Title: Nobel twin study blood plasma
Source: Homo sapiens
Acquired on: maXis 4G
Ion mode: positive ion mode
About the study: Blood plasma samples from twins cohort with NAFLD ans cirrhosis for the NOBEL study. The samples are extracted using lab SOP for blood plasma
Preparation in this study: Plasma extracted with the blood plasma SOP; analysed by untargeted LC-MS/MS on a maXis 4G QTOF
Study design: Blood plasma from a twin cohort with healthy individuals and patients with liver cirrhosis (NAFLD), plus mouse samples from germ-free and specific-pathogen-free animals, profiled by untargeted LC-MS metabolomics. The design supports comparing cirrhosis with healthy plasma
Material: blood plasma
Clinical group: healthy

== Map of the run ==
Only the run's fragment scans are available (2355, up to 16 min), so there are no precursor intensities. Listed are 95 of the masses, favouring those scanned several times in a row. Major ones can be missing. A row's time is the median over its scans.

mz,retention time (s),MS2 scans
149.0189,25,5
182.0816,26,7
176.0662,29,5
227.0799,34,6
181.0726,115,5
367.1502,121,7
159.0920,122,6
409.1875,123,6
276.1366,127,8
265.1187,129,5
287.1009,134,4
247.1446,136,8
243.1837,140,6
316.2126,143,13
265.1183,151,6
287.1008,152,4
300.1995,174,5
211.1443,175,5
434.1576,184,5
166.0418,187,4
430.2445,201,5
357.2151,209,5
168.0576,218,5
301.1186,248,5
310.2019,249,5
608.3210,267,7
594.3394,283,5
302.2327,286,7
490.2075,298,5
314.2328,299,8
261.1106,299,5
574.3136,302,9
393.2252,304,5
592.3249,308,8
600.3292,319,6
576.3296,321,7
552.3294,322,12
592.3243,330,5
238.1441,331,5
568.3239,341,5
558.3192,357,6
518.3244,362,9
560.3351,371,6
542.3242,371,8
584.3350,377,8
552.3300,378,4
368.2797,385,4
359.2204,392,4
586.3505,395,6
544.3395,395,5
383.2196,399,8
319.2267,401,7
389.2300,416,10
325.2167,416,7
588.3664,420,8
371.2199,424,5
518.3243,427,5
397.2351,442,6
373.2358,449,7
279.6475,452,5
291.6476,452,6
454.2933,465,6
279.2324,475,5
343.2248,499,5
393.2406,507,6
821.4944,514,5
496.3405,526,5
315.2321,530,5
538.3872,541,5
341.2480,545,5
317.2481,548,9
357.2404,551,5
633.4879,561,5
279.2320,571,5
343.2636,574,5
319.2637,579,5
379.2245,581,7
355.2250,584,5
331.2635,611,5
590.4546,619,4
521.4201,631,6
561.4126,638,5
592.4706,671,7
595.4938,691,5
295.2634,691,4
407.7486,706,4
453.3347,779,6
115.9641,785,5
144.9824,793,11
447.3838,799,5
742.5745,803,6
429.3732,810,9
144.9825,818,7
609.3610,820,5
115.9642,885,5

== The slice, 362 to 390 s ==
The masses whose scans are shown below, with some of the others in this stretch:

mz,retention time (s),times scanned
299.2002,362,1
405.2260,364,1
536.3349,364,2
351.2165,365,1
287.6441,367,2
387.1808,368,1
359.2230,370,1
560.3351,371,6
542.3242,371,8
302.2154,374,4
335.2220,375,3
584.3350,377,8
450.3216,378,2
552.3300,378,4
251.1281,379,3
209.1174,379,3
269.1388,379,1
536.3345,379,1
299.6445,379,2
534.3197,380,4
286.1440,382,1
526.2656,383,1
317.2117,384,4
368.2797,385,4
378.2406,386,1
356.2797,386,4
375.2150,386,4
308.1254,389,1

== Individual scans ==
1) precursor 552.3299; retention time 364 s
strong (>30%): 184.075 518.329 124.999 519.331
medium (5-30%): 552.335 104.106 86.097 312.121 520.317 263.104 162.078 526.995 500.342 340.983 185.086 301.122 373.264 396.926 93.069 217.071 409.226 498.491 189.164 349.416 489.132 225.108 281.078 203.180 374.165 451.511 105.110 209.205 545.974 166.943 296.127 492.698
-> Ion formula probably C26H51NO9P+.
Assigned peaks: 86.097 C5H12N+; 93.069 C7H9+; 124.999 C2H6O4P+; 184.075 C5H15NO4P+; 189.164 C14H21+; 203.180 C15H23+; 217.071 C9H13O6+; 263.104 C11H20O5P+; 296.127 C11H23NO6P+; 312.121 C11H23NO7P+; 552.335 precursor

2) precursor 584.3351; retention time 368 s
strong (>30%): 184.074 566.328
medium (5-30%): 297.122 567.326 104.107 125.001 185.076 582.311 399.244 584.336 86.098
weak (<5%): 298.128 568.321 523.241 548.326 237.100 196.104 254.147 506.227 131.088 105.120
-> Composition C30H51NO8P+; not identified further. Class: Glycerophospholipids. This scan alone may not settle the call.
Assigned peaks: 104.107 C5H14NO+; 125.001 C2H6O4P+; 184.074 C5H15NO4P+; 584.336 precursor

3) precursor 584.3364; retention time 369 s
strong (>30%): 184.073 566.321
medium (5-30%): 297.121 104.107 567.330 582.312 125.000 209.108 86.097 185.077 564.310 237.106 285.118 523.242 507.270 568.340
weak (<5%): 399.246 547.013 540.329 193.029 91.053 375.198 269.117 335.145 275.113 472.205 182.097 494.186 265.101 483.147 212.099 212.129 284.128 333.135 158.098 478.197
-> Likely formula C30H50NO8P ([M+H]+, ion C30H51NO8P+).
Assigned peaks: 86.097 C5H12N+; 104.107 C5H14NO+; 125.000 C2H6O4P+; 184.073 C5H15NO4P+

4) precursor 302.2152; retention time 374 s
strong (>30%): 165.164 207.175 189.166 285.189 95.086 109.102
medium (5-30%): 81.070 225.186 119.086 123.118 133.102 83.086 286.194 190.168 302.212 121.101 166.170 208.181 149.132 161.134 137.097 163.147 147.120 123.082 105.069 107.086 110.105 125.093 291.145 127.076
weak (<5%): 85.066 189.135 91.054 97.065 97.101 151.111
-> Composition C16H32NO2S+; not identified further.
Assigned peaks: 81.070 C6H9+; 83.086 C6H11+; 85.066 C5H9O+; 91.054 C7H7+; 95.086 C7H11+; 97.065 C6H9O+; 105.069 C8H9+; 107.086 C8H11+; 109.102 C8H13+; 119.086 C9H11+; 121.101 C9H13+; 127.076 C7H11O2+; 133.102 C10H13+; 137.097 C9H13O+; 147.120 C8H19S+; 149.132 C11H17+; 161.134 C12H17+; 165.164 C12H21+; 207.175 C14H23O+; 225.186 C14H25O2+ (C2H7NS lost); 285.189 C16H29O2S+ (NH3 lost); 302.212 precursor

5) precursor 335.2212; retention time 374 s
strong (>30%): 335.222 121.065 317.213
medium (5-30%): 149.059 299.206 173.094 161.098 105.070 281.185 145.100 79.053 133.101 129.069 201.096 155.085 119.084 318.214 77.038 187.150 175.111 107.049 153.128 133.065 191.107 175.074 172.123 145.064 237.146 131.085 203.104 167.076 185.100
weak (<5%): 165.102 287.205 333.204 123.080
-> Ion formula probably C20H31O4+.

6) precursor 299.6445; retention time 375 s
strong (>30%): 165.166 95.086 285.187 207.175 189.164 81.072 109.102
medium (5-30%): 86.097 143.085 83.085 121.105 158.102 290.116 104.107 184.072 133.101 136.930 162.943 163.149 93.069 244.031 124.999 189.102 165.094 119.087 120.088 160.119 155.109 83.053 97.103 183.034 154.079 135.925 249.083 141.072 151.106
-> By mass alone: 95.086 C7H11+, 86.097 C5H12N+, 83.085 C6H11+.

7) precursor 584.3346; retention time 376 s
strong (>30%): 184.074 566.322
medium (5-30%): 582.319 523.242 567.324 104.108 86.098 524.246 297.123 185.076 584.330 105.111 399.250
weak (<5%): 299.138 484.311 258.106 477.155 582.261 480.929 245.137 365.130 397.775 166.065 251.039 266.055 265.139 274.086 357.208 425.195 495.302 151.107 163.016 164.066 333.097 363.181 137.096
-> Composition C30H51NO8P+; not identified further. This scan alone may not settle the call.

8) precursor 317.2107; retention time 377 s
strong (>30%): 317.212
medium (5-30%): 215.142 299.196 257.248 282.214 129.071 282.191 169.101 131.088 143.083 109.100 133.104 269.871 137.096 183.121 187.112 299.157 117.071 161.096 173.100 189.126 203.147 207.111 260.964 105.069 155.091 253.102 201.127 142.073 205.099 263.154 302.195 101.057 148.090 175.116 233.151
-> Likely formula C20H28O3 ([M+H]+, ion C20H29O3+).

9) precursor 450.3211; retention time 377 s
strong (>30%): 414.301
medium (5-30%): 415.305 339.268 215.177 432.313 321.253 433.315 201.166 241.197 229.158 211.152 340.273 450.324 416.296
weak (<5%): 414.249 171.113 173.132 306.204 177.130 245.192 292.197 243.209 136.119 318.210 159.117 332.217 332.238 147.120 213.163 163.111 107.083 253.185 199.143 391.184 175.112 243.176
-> Composition C26H44NO5+; not identified further. This scan alone may not settle the call.
Candidates for C26H43NO5 [M+H]+, with the chance of each: glycodeoxycholic acid, CC(CCC(=O)NCC(=O)O)C1CCC2C3CCC4CC(O)CCC4(C)C3CC(O)C12C, p=24%; CC(CCC(=O)NCC(=O)O)C1CCC2C3CCC4CCCC(O)(O)C4(C)C3CCC12C, p=3%; other, p=73%
Assigned peaks: 173.132 C13H17+; 229.158 C16H21O+; 339.268 C24H35O+; 414.301 C26H40NO3+ (2 H2O lost); 432.313 C26H42NO4+ (H2O lost); 450.324 precursor

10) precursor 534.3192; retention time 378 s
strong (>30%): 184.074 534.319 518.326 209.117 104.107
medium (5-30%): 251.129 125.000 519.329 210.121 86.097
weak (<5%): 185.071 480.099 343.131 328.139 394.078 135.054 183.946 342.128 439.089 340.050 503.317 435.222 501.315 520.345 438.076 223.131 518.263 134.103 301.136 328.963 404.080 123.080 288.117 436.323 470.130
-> A weak lead: PC 18:2, C26H48NO8P, [M+H]+.
Assigned peaks: 86.097 C5H12N+; 104.107 C5H14NO+; 125.000 C2H6O4P+; 184.074 C5H15NO4P+; 209.117 C12H17O3+; 534.319 precursor

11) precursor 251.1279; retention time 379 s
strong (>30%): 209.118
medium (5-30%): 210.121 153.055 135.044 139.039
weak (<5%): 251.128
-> Likely formula C14H18O4 ([M+H]+, ion C14H19O4+).
Assigned peaks: 135.044 C8H7O2+; 139.039 C7H7O3+; 153.055 C8H9O3+ (C6H10O lost); 209.118 C12H17O3+ (C2H2O lost); 251.128 precursor

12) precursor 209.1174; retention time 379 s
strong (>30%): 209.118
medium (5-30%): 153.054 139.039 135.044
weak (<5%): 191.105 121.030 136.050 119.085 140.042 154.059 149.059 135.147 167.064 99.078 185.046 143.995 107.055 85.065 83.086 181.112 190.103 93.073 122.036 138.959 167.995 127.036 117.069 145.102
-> Composition C12H17O3+; not identified further. This scan alone may not settle the call.
Candidates for C12H16O3 [M+H]+, with the chance of each: 1-(2,4-dihydroxyphenyl)-3-methylpentan-1-one, CCC(C)CC(=O)c1ccc(O)cc1O, p=19%; 1-(2,4-dihydroxyphenyl)-3,3-dimethylbutan-1-one, CC(C)(C)CC(=O)c1ccc(O)cc1O, p=3%; other, p=78%
Assigned peaks: 83.086 C6H11+; 85.065 C5H9O+; 135.044 C8H7O2+ (C4H10O lost); 139.039 C7H7O3+ (C5H10 lost); 149.059 C9H9O2+ (C3H8O lost); 153.054 C8H9O3+ (C4H8 lost); 209.118 precursor

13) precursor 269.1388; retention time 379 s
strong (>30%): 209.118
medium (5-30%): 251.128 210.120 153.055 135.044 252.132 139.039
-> Composition C14H21O5+; not identified further.
Assigned peaks: 135.044 C8H7O2+; 139.039 C7H7O3+; 153.055 C8H9O3+; 209.118 C12H17O3+ (C2H4O2 lost); 251.128 C14H19O4+ (H2O lost)

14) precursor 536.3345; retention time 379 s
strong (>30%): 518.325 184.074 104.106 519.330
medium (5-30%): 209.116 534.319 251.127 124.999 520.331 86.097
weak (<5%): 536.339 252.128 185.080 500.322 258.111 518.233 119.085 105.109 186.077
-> Likely formula C26H50NO8P ([M+H]+, ion C26H51NO8P+).
Assigned peaks: 86.097 C5H12N+; 104.106 C5H14NO+; 124.999 C2H6O4P+; 184.074 C5H15NO4P+; 518.325 C26H49NO7P+ (H2O lost); 536.339 precursor

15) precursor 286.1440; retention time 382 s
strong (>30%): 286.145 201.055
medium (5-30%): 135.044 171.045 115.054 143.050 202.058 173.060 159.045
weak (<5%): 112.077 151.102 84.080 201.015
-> C17H19NO3, seen as [M+H]+. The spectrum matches Piperine, O=C(C=CC=Cc1ccc2c(c1)OCO2)N1CCCCC1 (MSI level 2).
Assigned peaks: 84.080 C5H10N+ tetrahydropyridinium (piperidine type); 115.054 C9H7+; 135.044 C8H7O2+; 143.050 C10H7O+; 159.045 C10H7O2+; 171.045 C11H7O2+; 173.060 C11H9O2+; 201.055 C12H9O3+ (C5H11N lost); 286.145 precursor

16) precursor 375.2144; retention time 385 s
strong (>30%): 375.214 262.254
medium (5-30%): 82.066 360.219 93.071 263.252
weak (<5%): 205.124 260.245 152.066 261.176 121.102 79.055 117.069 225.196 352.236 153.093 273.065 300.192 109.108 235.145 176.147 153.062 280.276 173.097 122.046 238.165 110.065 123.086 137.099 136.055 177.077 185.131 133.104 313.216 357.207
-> Ion formula probably C20H32NaO5+.

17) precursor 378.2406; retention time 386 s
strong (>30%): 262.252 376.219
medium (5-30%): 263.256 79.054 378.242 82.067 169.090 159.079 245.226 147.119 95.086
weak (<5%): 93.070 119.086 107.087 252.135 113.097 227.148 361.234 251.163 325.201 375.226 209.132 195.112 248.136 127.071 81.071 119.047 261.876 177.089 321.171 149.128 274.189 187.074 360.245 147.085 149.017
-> Composition C18H37NO5P+; not identified further.

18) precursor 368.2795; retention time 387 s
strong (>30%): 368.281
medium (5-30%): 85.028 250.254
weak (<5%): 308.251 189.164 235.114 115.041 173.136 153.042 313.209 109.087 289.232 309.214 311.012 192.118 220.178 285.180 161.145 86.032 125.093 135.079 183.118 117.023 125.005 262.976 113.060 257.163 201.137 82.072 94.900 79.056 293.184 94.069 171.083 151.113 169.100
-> Ion formula probably C21H38NO4+.

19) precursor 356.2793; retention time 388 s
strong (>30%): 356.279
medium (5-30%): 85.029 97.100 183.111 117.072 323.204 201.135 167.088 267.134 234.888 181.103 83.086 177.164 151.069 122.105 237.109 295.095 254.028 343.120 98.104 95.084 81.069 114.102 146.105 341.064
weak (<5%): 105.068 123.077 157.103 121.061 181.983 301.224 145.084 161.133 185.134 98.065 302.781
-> Ion formula probably C20H38NO4+.

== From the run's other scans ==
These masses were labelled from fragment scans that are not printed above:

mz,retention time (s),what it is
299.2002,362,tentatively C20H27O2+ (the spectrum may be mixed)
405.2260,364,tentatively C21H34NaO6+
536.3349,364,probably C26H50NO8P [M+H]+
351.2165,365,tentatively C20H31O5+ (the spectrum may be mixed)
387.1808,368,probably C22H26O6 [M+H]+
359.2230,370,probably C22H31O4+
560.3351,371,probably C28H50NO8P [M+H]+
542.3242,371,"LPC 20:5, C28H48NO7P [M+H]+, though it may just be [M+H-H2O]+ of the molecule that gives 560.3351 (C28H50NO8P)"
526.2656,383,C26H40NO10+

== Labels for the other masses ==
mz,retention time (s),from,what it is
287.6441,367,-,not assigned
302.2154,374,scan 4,C16H32NO2S+
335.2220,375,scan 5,tentatively C20H31O4+
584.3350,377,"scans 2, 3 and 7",probably C30H50NO8P [M+H]+
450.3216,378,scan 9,probably C26H44NO5+
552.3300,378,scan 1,tentatively C26H51NO9P+
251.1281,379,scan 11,probably C14H18O4 [M+H]+
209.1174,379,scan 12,probably C12H17O3+
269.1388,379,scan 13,C14H21O5+
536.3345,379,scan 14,probably C26H50NO8P [M+H]+
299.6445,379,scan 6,not assigned
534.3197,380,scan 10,"tentatively PC 18:2, C26H48NO8P [M+H]+"
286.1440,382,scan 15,"putatively Piperine, C17H19NO3 [M+H]+"
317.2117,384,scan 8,probably C20H28O3 [M+H]+
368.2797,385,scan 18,tentatively C21H38NO4+
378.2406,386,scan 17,probably C18H37NO5P+
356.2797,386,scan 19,tentatively C20H38NO4+
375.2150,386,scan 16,tentatively C20H32NaO5+
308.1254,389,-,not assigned